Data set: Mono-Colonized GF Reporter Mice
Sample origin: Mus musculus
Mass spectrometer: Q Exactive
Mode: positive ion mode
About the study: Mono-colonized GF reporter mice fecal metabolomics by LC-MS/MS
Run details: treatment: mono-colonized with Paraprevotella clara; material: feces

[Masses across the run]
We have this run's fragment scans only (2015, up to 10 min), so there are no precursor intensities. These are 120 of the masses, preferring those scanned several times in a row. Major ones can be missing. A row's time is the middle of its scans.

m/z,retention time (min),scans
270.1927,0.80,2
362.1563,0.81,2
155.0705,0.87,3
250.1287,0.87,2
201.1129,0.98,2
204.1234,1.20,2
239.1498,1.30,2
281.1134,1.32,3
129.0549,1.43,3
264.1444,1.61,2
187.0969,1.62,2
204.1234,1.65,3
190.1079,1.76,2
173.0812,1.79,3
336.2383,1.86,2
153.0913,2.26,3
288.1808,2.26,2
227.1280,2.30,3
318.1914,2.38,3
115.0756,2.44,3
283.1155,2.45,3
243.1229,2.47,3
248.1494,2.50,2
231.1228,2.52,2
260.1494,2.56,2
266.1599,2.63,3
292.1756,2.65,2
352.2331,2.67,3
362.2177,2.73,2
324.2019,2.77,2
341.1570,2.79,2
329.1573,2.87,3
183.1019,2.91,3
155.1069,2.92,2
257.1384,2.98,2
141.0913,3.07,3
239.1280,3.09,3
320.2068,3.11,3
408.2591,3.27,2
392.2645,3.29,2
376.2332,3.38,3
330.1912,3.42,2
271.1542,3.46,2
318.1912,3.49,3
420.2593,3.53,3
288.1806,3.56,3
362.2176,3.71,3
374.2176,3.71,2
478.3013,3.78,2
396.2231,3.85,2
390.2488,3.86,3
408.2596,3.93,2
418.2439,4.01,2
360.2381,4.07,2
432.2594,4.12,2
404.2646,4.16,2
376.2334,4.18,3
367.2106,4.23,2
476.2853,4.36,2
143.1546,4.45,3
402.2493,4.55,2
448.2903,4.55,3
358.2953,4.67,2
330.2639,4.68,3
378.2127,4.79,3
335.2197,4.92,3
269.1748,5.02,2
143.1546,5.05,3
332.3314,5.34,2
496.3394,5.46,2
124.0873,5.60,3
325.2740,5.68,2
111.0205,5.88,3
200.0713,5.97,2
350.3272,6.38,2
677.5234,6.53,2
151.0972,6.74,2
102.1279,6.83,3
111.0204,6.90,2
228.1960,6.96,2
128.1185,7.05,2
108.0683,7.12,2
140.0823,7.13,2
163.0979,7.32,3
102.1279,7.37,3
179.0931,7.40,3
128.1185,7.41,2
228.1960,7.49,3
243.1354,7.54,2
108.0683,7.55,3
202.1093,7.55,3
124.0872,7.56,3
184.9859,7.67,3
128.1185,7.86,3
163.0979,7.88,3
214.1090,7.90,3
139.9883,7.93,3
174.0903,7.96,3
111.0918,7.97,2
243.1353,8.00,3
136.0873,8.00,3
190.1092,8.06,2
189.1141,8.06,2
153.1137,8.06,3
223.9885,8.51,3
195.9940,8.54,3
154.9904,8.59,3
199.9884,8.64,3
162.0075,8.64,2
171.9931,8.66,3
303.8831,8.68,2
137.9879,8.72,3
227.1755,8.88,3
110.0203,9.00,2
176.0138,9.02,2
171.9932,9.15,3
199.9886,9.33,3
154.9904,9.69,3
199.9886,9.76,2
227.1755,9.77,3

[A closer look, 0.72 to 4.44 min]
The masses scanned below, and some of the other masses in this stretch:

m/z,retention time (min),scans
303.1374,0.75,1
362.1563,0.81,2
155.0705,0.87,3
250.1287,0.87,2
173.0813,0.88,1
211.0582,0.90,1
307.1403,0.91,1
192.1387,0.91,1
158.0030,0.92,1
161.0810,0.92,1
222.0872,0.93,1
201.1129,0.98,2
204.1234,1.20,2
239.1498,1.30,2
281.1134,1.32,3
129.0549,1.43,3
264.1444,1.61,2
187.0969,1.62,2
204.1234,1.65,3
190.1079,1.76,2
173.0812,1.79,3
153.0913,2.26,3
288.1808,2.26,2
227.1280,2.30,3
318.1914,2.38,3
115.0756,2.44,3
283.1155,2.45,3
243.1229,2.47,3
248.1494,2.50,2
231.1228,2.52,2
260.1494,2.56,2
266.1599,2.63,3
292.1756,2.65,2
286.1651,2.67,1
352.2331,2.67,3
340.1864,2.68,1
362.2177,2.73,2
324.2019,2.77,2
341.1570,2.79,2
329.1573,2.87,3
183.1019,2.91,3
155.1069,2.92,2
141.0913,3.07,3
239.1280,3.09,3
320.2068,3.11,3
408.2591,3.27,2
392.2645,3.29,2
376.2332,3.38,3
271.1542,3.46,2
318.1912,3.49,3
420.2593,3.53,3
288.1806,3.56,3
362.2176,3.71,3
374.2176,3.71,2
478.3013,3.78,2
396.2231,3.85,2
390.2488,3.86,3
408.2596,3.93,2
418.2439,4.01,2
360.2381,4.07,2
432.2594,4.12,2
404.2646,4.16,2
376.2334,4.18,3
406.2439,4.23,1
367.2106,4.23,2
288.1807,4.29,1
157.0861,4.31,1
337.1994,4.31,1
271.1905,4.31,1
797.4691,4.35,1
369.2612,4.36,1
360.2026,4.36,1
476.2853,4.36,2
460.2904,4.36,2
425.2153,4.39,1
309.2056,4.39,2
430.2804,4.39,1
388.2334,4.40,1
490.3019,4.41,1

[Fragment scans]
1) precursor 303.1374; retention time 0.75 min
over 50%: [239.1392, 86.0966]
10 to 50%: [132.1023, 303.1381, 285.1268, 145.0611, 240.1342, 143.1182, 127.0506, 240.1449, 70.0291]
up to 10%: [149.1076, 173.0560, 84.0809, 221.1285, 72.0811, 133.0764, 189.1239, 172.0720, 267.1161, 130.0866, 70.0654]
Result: Neutral losses: H2O to 285.1268. Formula candidates: C13H23N2O4S+, score 0.88. If right, neutral C13H22N2O4S, [M+H]+. Assuming C13H23N2O4S+: fragments: 285.1268 C13H21N2O3S+, 267.1161 C13H19N2O2S+, 239.1392 C12H19N2O3+, 221.1285 C12H17N2O2+, 189.1239 C8H17N2O3+, 173.0560 C6H9N2O4+, 149.1076 C9H13N2+, 145.0611 C5H9N2O3+, 143.1182 C7H15N2O+, 133.0764 C8H9N2+, 132.1023 C6H14NO2+, 130.0866 C6H12NO2+, 127.0506 C5H7N2O2+, 86.0966 C5H12N+, 84.0809 C5H10N+, 72.0811 C4H10N+, 70.0654 C4H8N+, 70.0291 C3H4NO+.

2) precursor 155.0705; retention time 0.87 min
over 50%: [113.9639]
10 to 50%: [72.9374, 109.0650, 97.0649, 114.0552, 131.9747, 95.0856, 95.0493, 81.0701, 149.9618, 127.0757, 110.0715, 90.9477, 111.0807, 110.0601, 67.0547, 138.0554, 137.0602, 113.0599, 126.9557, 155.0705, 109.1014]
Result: Likely formula C8H10O3 ([M+H]+, ion C8H11O3+).

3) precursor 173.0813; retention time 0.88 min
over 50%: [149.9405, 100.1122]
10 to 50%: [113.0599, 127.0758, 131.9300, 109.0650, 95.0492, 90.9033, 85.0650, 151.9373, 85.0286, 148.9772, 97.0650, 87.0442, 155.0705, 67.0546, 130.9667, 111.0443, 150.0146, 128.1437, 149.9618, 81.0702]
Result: Likely formula C8H12O4 ([M+H]+, ion C8H13O4+).

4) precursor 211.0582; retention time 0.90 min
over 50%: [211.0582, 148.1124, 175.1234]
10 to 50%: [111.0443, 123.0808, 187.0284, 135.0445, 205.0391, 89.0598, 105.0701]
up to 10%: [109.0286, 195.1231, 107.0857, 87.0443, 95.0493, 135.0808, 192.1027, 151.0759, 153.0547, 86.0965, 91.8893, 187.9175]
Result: Fragments with one fitting formula: 111.0443 C6H7O2+, 95.0493 C6H7O+, 89.0598 C4H9O2+, 87.0443 C4H7O2+.

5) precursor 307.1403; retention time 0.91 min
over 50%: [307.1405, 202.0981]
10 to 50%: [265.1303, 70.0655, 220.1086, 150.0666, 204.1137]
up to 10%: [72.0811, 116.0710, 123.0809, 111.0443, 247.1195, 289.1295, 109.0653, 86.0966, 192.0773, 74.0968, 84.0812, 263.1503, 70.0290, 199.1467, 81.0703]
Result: Best ion formula, uncertain: C14H19N4O4+. A better scan would help confirm this. Estimated probability 0.82.
Annotated peaks: m/z 70.0290 C3H4NO+ | m/z 70.0655 C4H8N+ | m/z 72.0811 C4H10N+ | m/z 74.0968 C4H12N+ | m/z 81.0703 C6H9+ | m/z 84.0812 C5H10N+ | m/z 86.0966 C5H12N+ | m/z 109.0653 C7H9O+ | m/z 111.0443 C6H7O2+ | m/z 116.0710 C5H10NO2+ | m/z 150.0666 C7H8N3O+ | m/z 192.0773 C9H10N3O2+ | m/z 202.0981 C11H12N3O+ | m/z 204.1137 C11H14N3O+ | m/z 220.1086 C11H14N3O2+ (C3H5NO2 lost) | m/z 247.1195 C12H15N4O2+ (C2H4O2 lost) | m/z 263.1503 C13H19N4O2+ (CO2 lost) | m/z 265.1303 C12H17N4O3+ (C2H2O lost) | m/z 289.1295 C14H17N4O3+ (H2O lost) | m/z 307.1405 C14H19N4O4+ (precursor)

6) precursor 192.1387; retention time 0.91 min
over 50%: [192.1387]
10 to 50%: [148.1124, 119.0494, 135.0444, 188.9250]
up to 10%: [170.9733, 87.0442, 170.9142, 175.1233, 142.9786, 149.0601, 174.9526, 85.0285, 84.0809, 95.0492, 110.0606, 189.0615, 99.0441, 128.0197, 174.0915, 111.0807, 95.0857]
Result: Likely formula C12H17NO ([M+H]+, ion C12H18NO+).

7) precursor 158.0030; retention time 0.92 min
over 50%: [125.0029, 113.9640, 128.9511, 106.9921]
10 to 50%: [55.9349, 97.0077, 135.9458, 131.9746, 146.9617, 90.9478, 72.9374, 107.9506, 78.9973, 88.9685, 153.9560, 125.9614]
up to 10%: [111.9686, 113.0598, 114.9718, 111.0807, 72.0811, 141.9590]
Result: Reads as inorganic or metal-containing ion. Estimated probability 0.80.

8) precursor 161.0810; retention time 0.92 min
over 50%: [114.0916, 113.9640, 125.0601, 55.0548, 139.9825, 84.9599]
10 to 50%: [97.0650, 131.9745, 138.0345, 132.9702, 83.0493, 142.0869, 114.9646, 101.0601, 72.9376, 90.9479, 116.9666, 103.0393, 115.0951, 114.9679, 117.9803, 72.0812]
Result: Likely formula C7H12O4 ([M+H]+, ion C7H13O4+). Much of the strong signal is not assigned to this ion.

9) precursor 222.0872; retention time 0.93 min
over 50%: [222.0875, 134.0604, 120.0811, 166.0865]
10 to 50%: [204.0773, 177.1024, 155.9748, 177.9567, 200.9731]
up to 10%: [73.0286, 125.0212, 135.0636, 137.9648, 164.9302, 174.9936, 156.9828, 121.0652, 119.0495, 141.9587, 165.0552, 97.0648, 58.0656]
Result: Best ion formula, uncertain: C10H12N3O3+. Estimated probability 0.57.
Annotated peaks: m/z 58.0656 C3H8N+ | m/z 73.0286 C3H5O2+ | m/z 97.0648 C6H9O+ | m/z 119.0495 C8H7O+ | m/z 120.0811 C8H10N+ | m/z 121.0652 C8H9O+ | m/z 134.0604 C8H8NO+ (C2H4N2O2 lost) | m/z 165.0552 C9H9O3+ (CH3N3 lost) | m/z 166.0865 C9H12NO2+ (CN2O lost) | m/z 204.0773 C10H10N3O2+ (H2O lost) | m/z 222.0875 C10H12N3O3+ (precursor)

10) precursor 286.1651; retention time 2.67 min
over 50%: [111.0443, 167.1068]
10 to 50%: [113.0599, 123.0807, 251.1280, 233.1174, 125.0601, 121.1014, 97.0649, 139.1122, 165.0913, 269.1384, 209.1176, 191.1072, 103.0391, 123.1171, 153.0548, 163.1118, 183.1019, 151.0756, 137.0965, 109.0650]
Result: Composition C14H24NO5+; not identified further. Estimated probability 1.00.
Annotated peaks: m/z 97.0649 C6H9O+ | m/z 103.0391 C4H7O3+ | m/z 109.0650 C7H9O+ | m/z 111.0443 C6H7O2+ | m/z 113.0599 C6H9O2+ | m/z 123.1171 C9H15+ | m/z 125.0601 C7H9O2+ | m/z 137.0965 C9H13O+ | m/z 139.1122 C9H15O+ | m/z 151.0756 C9H11O2+ | m/z 153.0548 C8H9O3+ | m/z 163.1118 C11H15O+ | m/z 165.0913 C10H13O2+ | m/z 167.1068 C10H15O2+ | m/z 183.1019 C10H15O3+ | m/z 191.1072 C12H15O2+ | m/z 209.1176 C12H17O3+ (C2H7NO2 lost) | m/z 233.1174 C14H17O3+ (2 H2O + NH3 lost) | m/z 251.1280 C14H19O4+ (H2O + NH3 lost) | m/z 269.1384 C14H21O5+ (NH3 lost)

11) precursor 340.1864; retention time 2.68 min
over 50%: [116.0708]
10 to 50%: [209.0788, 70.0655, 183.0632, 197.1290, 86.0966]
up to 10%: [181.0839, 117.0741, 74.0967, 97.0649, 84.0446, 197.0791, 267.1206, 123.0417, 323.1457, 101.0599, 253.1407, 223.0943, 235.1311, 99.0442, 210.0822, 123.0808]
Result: Likely formula C16H25N3O5 ([M+H]+, ion C16H26N3O5+). Estimated probability 0.96.
Annotated peaks: m/z 70.0655 C4H8N+ | m/z 74.0967 C4H12N+ | m/z 84.0446 C4H6NO+ | m/z 86.0966 C5H12N+ | m/z 97.0649 C6H9O+ | m/z 116.0708 C5H10NO2+ | m/z 197.1290 C10H17N2O2+
Possible structures for C16H25N3O5 [M+H]+ (probability): CCC(C)C(NC(=O)C1CCC(=O)N1)C(=O)N1CCCC1C(=O)O 0.23 | CC(C)CC(NC(=O)C1CCC(=O)N1)C(=O)N1CCCC1C(=O)O 0.10 | something else 0.67

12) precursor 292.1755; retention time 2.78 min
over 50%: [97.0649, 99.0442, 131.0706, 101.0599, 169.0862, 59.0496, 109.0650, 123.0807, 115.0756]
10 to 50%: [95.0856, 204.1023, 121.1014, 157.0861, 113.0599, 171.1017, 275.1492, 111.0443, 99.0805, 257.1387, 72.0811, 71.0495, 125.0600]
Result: Best ion formula, uncertain: C13H26NO6+. Estimated probability 0.80.
Annotated peaks: m/z 59.0496 C3H7O+ | m/z 71.0495 C4H7O+ | m/z 95.0856 C7H11+ | m/z 97.0649 C6H9O+ | m/z 99.0442 C5H7O2+ | m/z 99.0805 C6H11O+ | m/z 101.0599 C5H9O2+ | m/z 109.0650 C7H9O+ | m/z 111.0443 C6H7O2+ | m/z 113.0599 C6H9O2+ | m/z 115.0756 C6H11O2+ | m/z 125.0600 C7H9O2+ | m/z 131.0706 C6H11O3+ | m/z 157.0861 C8H13O3+ | m/z 171.1017 C9H15O3+ | m/z 204.1023 C12H14NO2+ | m/z 257.1387 C13H21O5+ (H2O + NH3 lost) | m/z 275.1492 C13H23O6+ (NH3 lost)

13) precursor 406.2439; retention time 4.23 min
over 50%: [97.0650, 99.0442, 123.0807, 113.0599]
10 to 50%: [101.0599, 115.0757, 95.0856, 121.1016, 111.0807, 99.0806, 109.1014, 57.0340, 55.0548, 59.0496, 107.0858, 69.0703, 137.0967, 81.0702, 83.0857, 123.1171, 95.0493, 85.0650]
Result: Likely formula C19H32O8 ([M+NH4]+, ion C19H36NO8+). Estimated probability 0.88.
Annotated peaks: m/z 55.0548 C4H7+ | m/z 57.0340 C3H5O+ | m/z 59.0496 C3H7O+ | m/z 69.0703 C5H9+ | m/z 81.0702 C6H9+ | m/z 83.0857 C6H11+ | m/z 85.0650 C5H9O+ | m/z 95.0493 C6H7O+ | m/z 95.0856 C7H11+ | m/z 97.0650 C6H9O+ | m/z 99.0442 C5H7O2+ | m/z 99.0806 C6H11O+ | m/z 101.0599 C5H9O2+ | m/z 107.0858 C8H11+ | m/z 109.1014 C8H13+ | m/z 111.0807 C7H11O+ | m/z 113.0599 C6H9O2+ | m/z 115.0757 C6H11O2+ | m/z 123.1171 C9H15+ | m/z 137.0967 C9H13O+

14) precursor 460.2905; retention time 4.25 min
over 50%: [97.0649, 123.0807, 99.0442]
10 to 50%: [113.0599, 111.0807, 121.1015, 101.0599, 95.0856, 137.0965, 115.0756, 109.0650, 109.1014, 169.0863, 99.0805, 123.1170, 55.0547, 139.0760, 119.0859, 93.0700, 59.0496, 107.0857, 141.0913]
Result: Likely formula C23H38O8 ([M+NH4]+, ion C23H42NO8+). Estimated probability 0.80.
Annotated peaks: m/z 55.0547 C4H7+ | m/z 59.0496 C3H7O+ | m/z 93.0700 C7H9+ | m/z 95.0856 C7H11+ | m/z 97.0649 C6H9O+ | m/z 99.0442 C5H7O2+ | m/z 99.0805 C6H11O+ | m/z 101.0599 C5H9O2+ | m/z 107.0857 C8H11+ | m/z 109.0650 C7H9O+ | m/z 109.1014 C8H13+ | m/z 111.0807 C7H11O+ | m/z 113.0599 C6H9O2+ | m/z 115.0756 C6H11O2+ | m/z 119.0859 C9H11+ | m/z 123.1170 C9H15+ | m/z 137.0965 C9H13O+ | m/z 139.0760 C8H11O2+ | m/z 141.0913 C8H13O2+ | m/z 169.0863 C9H13O3+

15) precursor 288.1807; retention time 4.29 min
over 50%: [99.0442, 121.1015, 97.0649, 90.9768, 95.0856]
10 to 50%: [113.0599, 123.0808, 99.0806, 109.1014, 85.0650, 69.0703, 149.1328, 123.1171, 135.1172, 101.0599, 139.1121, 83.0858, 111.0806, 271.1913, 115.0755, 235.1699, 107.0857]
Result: Best ion formula, uncertain: C14H26NO5+. Estimated probability 0.75.
Annotated peaks: m/z 69.0703 C5H9+ | m/z 83.0858 C6H11+ | m/z 85.0650 C5H9O+ | m/z 95.0856 C7H11+ | m/z 97.0649 C6H9O+ | m/z 99.0442 C5H7O2+ | m/z 99.0806 C6H11O+ | m/z 101.0599 C5H9O2+ | m/z 107.0857 C8H11+ | m/z 109.1014 C8H13+ | m/z 111.0806 C7H11O+ | m/z 113.0599 C6H9O2+ | m/z 115.0755 C6H11O2+ | m/z 123.1171 C9H15+ | m/z 135.1172 C10H15+ | m/z 139.1121 C9H15O+ | m/z 149.1328 C11H17+

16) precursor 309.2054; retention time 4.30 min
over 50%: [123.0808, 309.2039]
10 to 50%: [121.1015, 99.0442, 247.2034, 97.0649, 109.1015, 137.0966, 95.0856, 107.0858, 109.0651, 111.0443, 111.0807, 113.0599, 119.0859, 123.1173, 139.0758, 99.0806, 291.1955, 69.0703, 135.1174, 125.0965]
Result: Neutral losses: H2O to 291.1955. Formula candidates: C18H29O4+, score 0.87. Assuming C18H29O4+: assigned product ions: 291.1955 C18H27O3+, 139.0758 C8H11O2+, 137.0966 C9H13O+, 135.1174 C10H15+, 125.0965 C8H13O+, 123.1173 C9H15+, 119.0859 C9H11+, 113.0599 C6H9O2+, 111.0807 C7H11O+, 111.0443 C6H7O2+, 109.1015 C8H13+, 109.0651 C7H9O+, 107.0858 C8H11+, 99.0806 C6H11O+, 99.0442 C5H7O2+, 97.0649 C6H9O+, 95.0856 C7H11+, 69.0703 C5H9+.

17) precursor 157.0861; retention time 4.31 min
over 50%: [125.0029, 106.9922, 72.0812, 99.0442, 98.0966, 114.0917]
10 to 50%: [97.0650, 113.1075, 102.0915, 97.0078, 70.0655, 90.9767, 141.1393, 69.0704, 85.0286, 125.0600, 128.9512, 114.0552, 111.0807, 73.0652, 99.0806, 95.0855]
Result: Neutral losses: CH4O to 125.0600, CH2O2 to 111.0807, C2H4O2 to 97.0650. Fragments with one fitting formula: 125.0600 C7H9O2+, 114.0552 C5H8NO2+, 111.0807 C7H11O+, 99.0806 C6H11O+, 99.0442 C5H7O2+, 97.0650 C6H9O+, 95.0855 C7H11+, 85.0286 C4H5O2+, 73.0652 C4H9O+, 69.0704 C5H9+.

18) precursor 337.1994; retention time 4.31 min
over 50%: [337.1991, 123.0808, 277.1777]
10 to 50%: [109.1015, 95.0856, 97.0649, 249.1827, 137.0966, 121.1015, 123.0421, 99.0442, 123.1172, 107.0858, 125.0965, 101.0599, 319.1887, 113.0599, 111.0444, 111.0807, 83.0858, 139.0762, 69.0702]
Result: Composition C17H30NaO5+; not identified further. Another ion of the same compound would help confirm this. Estimated probability 0.96.
Annotated peaks: m/z 69.0702 C5H9+ | m/z 83.0858 C6H11+ | m/z 95.0856 C7H11+ | m/z 97.0649 C6H9O+ | m/z 99.0442 C5H7O2+ | m/z 101.0599 C5H9O2+ | m/z 107.0858 C8H11+ | m/z 109.1015 C8H13+ | m/z 111.0444 C6H7O2+ | m/z 111.0807 C7H11O+ | m/z 113.0599 C6H9O2+ | m/z 123.0421 C5H8NaO2+ | m/z 123.1172 C9H15+ | m/z 125.0965 C8H13O+ | m/z 137.0966 C9H13O+ | m/z 139.0762 C8H11O2+ | m/z 249.1827 C14H26NaO2+ (C3H4O3 lost) | m/z 277.1777 C15H26NaO3+ (C2H4O2 lost) | m/z 319.1887 C17H28NaO4+ (H2O lost) | m/z 337.1991 C17H30NaO5+ (precursor)

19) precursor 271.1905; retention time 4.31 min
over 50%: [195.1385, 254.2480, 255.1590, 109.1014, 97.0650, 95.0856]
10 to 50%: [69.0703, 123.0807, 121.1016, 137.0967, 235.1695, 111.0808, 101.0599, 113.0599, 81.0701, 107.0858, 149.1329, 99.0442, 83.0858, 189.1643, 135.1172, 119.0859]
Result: Likely formula C15H26O4 ([M+H]+, ion C15H27O4+). Estimated probability 0.85.
Annotated peaks: m/z 69.0703 C5H9+ | m/z 81.0701 C6H9+ | m/z 83.0858 C6H11+ | m/z 95.0856 C7H11+ | m/z 97.0650 C6H9O+ | m/z 99.0442 C5H7O2+ | m/z 101.0599 C5H9O2+ | m/z 107.0858 C8H11+ | m/z 109.1014 C8H13+ | m/z 111.0808 C7H11O+ | m/z 113.0599 C6H9O2+ | m/z 119.0859 C9H11+ | m/z 135.1172 C10H15+ | m/z 137.0967 C9H13O+ | m/z 149.1329 C11H17+ | m/z 189.1643 C14H21+ | m/z 195.1385 C12H19O2+ (C3H8O2 lost) | m/z 235.1695 C15H23O2+ (2 H2O lost) | m/z 255.1590 C14H23O4+ (CH4 lost)

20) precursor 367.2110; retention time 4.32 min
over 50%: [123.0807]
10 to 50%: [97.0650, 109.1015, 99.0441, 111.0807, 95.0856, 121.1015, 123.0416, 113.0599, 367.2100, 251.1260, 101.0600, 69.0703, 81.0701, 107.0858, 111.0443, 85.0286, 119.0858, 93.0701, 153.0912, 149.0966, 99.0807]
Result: Best ion formula, uncertain: C18H32NaO6+. Another ion of the same compound would help confirm this. Estimated probability 0.71.
Annotated peaks: m/z 69.0703 C5H9+ | m/z 81.0701 C6H9+ | m/z 85.0286 C4H5O2+ | m/z 93.0701 C7H9+ | m/z 95.0856 C7H11+ | m/z 97.0650 C6H9O+ | m/z 99.0441 C5H7O2+ | m/z 99.0807 C6H11O+ | m/z 101.0600 C5H9O2+ | m/z 107.0858 C8H11+ | m/z 109.1015 C8H13+ | m/z 111.0443 C6H7O2+ | m/z 111.0807 C7H11O+ | m/z 113.0599 C6H9O2+ | m/z 119.0858 C9H11+ | m/z 123.0416 C5H8NaO2+ | m/z 149.0966 C10H13O+ | m/z 153.0912 C9H13O2+ | m/z 251.1260 C12H20NaO4+ | m/z 367.2100 C18H32NaO6+ (precursor)

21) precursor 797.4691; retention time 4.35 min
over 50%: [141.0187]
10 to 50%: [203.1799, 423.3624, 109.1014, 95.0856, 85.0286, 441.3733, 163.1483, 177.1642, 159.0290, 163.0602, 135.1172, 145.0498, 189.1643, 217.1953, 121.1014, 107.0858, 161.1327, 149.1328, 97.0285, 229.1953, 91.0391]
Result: [M+H]+ of C42H68O14; a weak lead is Soyasaponin III, CC1(C)CC(O)C2(C)CCC3(C)C(=CCC4C5(C)CCC(OC6OC(C(=O)O)C(O)C(O)C6OC6OC(CO)C(O)C(O)C6O)C(C)(CO)C5CCC43C)C2C1 or something close to it. Estimated probability 0.52.
Annotated peaks: m/z 85.0286 C4H5O2+ | m/z 91.0391 C3H7O3+ | m/z 95.0856 C7H11+ | m/z 97.0285 C5H5O2+ | m/z 107.0858 C8H11+ | m/z 109.1014 C8H13+ | m/z 135.1172 C10H15+ | m/z 141.0187 C6H5O4+ | m/z 145.0498 C6H9O4+ | m/z 149.1328 C11H17+ | m/z 159.0290 C6H7O5+ | m/z 161.1327 C12H17+ | m/z 163.0602 C6H11O5+ | m/z 163.1483 C12H19+ | m/z 177.1642 C13H21+ | m/z 189.1643 C14H21+ | m/z 203.1799 C15H23+ | m/z 217.1953 C16H25+ | m/z 229.1953 C17H25+ | m/z 423.3624 C30H47O+ | m/z 441.3733 C30H49O2+
Possible structures for C42H68O14 [M+H]+ (probability): Soyasaponin III, CC1(C)CC(O)C2(C)CCC3(C)C(=CCC4C5(C)CCC(OC6OC(C(=O)O)C(O)C(O)C6OC6OC(CO)C(O)C(O)C6O)C(C)(CO)C5CCC43C)C2C1 0.29 | something else 0.71

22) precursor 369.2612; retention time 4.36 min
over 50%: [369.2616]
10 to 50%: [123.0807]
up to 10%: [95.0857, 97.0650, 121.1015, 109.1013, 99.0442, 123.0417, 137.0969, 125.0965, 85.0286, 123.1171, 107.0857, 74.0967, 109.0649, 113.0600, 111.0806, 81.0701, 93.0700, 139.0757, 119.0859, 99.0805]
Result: Fragments with one fitting formula: 137.0969 C9H13O+, 125.0965 C8H13O+, 123.1171 C9H15+, 119.0859 C9H11+, 113.0600 C6H9O2+, 111.0806 C7H11O+, 109.1013 C8H13+, 109.0649 C7H9O+, 107.0857 C8H11+, 99.0805 C6H11O+, 99.0442 C5H7O2+, 97.0650 C6H9O+, 95.0857 C7H11+, 93.0700 C7H9+, 85.0286 C4H5O2+, 81.0701 C6H9+, 74.0967 C4H12N+.

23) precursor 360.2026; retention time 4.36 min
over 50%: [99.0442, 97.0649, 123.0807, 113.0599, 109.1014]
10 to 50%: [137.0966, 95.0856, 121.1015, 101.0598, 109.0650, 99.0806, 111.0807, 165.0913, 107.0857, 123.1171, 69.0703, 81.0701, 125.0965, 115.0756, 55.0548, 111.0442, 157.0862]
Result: Likely formula C17H26O7 ([M+NH4]+, ion C17H30NO7+). Estimated probability 0.78.
Annotated peaks: m/z 55.0548 C4H7+ | m/z 69.0703 C5H9+ | m/z 81.0701 C6H9+ | m/z 95.0856 C7H11+ | m/z 97.0649 C6H9O+ | m/z 99.0442 C5H7O2+ | m/z 99.0806 C6H11O+ | m/z 101.0598 C5H9O2+ | m/z 107.0857 C8H11+ | m/z 109.0650 C7H9O+ | m/z 109.1014 C8H13+ | m/z 111.0442 C6H7O2+ | m/z 111.0807 C7H11O+ | m/z 113.0599 C6H9O2+ | m/z 115.0756 C6H11O2+ | m/z 123.1171 C9H15+ | m/z 125.0965 C8H13O+ | m/z 137.0966 C9H13O+ | m/z 157.0862 C8H13O3+ | m/z 165.0913 C10H13O2+

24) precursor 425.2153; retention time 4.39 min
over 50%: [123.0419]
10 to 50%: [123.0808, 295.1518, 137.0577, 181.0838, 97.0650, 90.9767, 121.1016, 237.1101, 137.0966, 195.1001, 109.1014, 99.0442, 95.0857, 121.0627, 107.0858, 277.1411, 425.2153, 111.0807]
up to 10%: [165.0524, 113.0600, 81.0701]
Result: Best ion formula, uncertain: C20H34NaO8+. Estimated probability 0.55.
Annotated peaks: m/z 81.0701 C6H9+ | m/z 95.0857 C7H11+ | m/z 97.0650 C6H9O+ | m/z 99.0442 C5H7O2+ | m/z 107.0858 C8H11+ | m/z 109.1014 C8H13+ | m/z 111.0807 C7H11O+ | m/z 113.0600 C6H9O2+ | m/z 121.0627 C6H10NaO+ | m/z 123.0419 C5H8NaO2+ | m/z 137.0577 C6H10NaO2+ | m/z 137.0966 C9H13O+ | m/z 165.0524 C7H10NaO3+ | m/z 181.0838 C8H14NaO3+ | m/z 195.1001 C9H16NaO3+ | m/z 237.1101 C11H18NaO4+ | m/z 277.1411 C14H22NaO4+ | m/z 295.1518 C14H24NaO5+ | m/z 425.2153 C20H34NaO8+ (precursor)

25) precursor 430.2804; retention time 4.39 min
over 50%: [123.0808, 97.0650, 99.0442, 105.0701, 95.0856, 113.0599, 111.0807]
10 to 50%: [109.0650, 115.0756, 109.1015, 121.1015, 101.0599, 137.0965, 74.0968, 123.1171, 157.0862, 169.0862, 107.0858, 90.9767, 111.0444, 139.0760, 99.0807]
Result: Best ion formula, uncertain: C22H40NO7+. Estimated probability 0.80.
Annotated peaks: m/z 95.0856 C7H11+ | m/z 97.0650 C6H9O+ | m/z 99.0442 C5H7O2+ | m/z 99.0807 C6H11O+ | m/z 101.0599 C5H9O2+ | m/z 105.0701 C8H9+ | m/z 107.0858 C8H11+ | m/z 109.0650 C7H9O+ | m/z 109.1015 C8H13+ | m/z 111.0444 C6H7O2+ | m/z 111.0807 C7H11O+ | m/z 113.0599 C6H9O2+ | m/z 115.0756 C6H11O2+ | m/z 123.1171 C9H15+ | m/z 137.0965 C9H13O+ | m/z 139.0760 C8H11O2+ | m/z 157.0862 C8H13O3+ | m/z 169.0862 C9H13O3+

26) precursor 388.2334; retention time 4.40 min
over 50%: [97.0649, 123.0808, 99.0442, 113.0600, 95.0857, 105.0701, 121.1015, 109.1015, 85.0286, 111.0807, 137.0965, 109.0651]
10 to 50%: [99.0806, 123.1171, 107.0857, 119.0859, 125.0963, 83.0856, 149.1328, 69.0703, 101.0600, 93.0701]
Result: Best ion formula, uncertain: C19H34NO7+. Estimated probability 0.80.
Annotated peaks: m/z 69.0703 C5H9+ | m/z 83.0856 C6H11+ | m/z 85.0286 C4H5O2+ | m/z 93.0701 C7H9+ | m/z 95.0857 C7H11+ | m/z 97.0649 C6H9O+ | m/z 99.0442 C5H7O2+ | m/z 99.0806 C6H11O+ | m/z 101.0600 C5H9O2+ | m/z 105.0701 C8H9+ | m/z 107.0857 C8H11+ | m/z 109.0651 C7H9O+ | m/z 109.1015 C8H13+ | m/z 111.0807 C7H11O+ | m/z 113.0600 C6H9O2+ | m/z 119.0859 C9H11+ | m/z 123.1171 C9H15+ | m/z 125.0963 C8H13O+ | m/z 137.0965 C9H13O+ | m/z 149.1328 C11H17+

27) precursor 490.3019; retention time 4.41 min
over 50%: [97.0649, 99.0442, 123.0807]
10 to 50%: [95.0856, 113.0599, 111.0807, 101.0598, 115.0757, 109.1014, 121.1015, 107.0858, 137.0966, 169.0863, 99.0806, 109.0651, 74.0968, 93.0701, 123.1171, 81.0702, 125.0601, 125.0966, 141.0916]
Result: Best ion formula, uncertain: C24H44NO9+. Estimated probability 0.87.
Annotated peaks: m/z 81.0702 C6H9+ | m/z 93.0701 C7H9+ | m/z 95.0856 C7H11+ | m/z 97.0649 C6H9O+ | m/z 99.0442 C5H7O2+ | m/z 99.0806 C6H11O+ | m/z 101.0598 C5H9O2+ | m/z 107.0858 C8H11+ | m/z 109.0651 C7H9O+ | m/z 109.1014 C8H13+ | m/z 111.0807 C7H11O+ | m/z 113.0599 C6H9O2+ | m/z 115.0757 C6H11O2+ | m/z 123.1171 C9H15+ | m/z 125.0601 C7H9O2+ | m/z 125.0966 C8H13O+ | m/z 137.0966 C9H13O+ | m/z 141.0916 C8H13O2+ | m/z 169.0863 C9H13O3+

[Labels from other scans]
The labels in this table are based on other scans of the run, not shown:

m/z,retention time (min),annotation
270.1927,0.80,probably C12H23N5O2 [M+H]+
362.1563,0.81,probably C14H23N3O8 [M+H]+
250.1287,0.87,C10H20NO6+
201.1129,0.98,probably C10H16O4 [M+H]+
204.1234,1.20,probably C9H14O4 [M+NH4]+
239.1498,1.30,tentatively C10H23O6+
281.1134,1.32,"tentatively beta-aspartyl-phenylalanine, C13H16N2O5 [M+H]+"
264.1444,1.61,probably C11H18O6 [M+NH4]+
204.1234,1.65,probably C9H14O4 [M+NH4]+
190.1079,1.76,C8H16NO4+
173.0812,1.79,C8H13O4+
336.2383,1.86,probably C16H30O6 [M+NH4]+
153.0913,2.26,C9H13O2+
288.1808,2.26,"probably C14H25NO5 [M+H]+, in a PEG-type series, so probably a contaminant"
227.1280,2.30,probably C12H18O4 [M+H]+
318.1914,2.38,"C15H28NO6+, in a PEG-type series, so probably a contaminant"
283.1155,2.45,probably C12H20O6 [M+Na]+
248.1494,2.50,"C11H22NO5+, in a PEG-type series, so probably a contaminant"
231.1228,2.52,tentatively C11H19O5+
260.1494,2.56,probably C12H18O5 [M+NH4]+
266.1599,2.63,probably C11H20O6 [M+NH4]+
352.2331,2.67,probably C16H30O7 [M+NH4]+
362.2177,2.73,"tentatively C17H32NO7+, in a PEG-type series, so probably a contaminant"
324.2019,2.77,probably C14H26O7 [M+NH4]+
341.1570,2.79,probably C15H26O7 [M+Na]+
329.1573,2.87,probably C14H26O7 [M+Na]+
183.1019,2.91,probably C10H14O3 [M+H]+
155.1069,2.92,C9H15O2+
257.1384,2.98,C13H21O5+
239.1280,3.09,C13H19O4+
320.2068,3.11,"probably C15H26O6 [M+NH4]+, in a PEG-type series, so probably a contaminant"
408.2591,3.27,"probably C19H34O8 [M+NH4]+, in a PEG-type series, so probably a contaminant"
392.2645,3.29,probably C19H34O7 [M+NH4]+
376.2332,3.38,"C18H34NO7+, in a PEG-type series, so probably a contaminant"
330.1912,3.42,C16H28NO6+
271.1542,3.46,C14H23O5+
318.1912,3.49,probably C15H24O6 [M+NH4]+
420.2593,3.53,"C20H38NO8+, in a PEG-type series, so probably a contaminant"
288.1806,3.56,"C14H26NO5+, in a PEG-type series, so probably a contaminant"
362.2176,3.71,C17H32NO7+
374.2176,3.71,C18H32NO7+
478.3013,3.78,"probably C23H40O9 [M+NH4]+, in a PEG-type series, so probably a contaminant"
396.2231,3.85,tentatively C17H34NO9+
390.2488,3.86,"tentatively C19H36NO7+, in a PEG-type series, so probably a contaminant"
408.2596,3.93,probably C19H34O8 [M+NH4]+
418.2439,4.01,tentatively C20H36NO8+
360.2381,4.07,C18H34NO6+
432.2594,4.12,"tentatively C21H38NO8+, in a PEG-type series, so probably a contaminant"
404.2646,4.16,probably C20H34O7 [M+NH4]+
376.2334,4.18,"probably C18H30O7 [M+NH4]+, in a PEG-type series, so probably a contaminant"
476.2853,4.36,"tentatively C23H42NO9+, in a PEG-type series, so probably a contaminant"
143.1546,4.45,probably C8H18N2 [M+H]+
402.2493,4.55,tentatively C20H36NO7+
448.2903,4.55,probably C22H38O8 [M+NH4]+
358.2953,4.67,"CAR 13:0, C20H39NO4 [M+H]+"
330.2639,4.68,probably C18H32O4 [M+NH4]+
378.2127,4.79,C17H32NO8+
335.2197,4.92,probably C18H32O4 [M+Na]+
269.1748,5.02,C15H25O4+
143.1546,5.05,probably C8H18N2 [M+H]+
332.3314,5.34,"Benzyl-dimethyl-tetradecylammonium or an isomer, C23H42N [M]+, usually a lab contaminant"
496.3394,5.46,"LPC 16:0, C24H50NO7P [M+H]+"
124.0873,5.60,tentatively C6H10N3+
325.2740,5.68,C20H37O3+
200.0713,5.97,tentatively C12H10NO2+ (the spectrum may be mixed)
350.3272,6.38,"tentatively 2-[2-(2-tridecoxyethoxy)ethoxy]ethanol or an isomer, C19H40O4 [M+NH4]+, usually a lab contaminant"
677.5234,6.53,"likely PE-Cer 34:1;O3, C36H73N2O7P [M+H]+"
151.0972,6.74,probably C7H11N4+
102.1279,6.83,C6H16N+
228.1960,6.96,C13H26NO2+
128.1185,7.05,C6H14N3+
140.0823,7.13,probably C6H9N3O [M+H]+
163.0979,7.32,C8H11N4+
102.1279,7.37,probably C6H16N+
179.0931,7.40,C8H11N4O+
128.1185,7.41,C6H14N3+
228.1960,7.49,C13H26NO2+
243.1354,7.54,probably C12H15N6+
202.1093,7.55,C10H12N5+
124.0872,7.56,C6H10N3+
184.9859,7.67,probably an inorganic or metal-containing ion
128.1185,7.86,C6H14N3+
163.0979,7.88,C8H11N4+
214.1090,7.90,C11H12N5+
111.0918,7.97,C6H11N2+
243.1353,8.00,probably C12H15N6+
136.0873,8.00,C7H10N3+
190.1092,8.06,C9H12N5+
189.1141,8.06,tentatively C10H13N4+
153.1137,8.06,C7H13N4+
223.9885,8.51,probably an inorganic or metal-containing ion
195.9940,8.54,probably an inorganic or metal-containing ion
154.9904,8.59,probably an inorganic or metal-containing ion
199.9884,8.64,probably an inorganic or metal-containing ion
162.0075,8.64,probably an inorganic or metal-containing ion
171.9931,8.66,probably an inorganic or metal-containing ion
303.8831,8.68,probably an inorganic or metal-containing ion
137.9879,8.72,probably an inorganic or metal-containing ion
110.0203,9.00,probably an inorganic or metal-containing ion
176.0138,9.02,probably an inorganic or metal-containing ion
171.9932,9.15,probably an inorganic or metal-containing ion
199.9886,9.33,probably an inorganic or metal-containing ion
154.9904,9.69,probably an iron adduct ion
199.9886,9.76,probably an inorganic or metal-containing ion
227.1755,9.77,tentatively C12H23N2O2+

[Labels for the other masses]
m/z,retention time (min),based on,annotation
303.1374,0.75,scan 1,unassigned
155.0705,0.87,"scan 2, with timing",probably [M+H-H2O]+ of the molecule that gives 173.0813 (C8H12O4)
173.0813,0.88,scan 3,probably C8H12O4 [M+H]+
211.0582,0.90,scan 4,unassigned
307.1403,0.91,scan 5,tentatively C14H19N4O4+
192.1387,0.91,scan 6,probably C12H17NO [M+H]+
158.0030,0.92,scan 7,probably an inorganic or metal-containing ion
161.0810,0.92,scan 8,probably C7H12O4 [M+H]+ (the spectrum may be mixed)
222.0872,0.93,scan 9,tentatively C10H12N3O3+
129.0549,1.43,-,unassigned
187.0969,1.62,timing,probably [M+H]+ of the molecule that gives 204.1234 (C9H14O4)
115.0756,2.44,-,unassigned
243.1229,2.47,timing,probably [M+H-H2O]+ of the molecule that gives 283.1155 (C12H20O6)
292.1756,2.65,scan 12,"tentatively C13H26NO6+, in a PEG-type series, so probably a contaminant"
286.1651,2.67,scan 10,C14H24NO5+
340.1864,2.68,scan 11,probably C16H25N3O5 [M+H]+
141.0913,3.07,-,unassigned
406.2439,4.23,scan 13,probably C19H32O8 [M+NH4]+
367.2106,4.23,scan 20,tentatively C18H32NaO6+
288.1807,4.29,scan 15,"tentatively C14H26NO5+, in a PEG-type series, so probably a contaminant"
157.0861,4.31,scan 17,unassigned
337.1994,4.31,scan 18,probably C17H30NaO5+
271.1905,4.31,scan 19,probably C15H26O4 [M+H]+
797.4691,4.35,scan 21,"tentatively Soyasaponin III or an isomer, C42H68O14 [M+H]+"
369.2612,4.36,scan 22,unassigned
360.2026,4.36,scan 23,probably C17H26O7 [M+NH4]+
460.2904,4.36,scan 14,probably C23H38O8 [M+NH4]+
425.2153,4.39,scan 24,tentatively C20H34NaO8+
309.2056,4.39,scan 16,unassigned
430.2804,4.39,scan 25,tentatively C22H40NO7+
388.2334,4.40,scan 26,"tentatively C19H34NO7+, in a PEG-type series, so probably a contaminant"
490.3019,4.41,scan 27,tentatively C24H44NO9+
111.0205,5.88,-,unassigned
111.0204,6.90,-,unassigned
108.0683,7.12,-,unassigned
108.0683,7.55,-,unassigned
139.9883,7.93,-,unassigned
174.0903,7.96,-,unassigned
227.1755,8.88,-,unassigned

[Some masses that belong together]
- At 0.88 min, 2 masses probably come from one molecule, C8H12O4: 173.0813 [M+H]+ and 155.0705 [M+H-H2O]+.
- At 1.65 min, 2 masses probably come from one molecule, C9H14O4: 204.1234 [M+NH4]+ and 187.0969 [M+H]+.
- At 2.45 min, 2 masses probably come from one molecule, C12H20O6: 283.1155 [M+Na]+ and 243.1229 [M+H-H2O]+.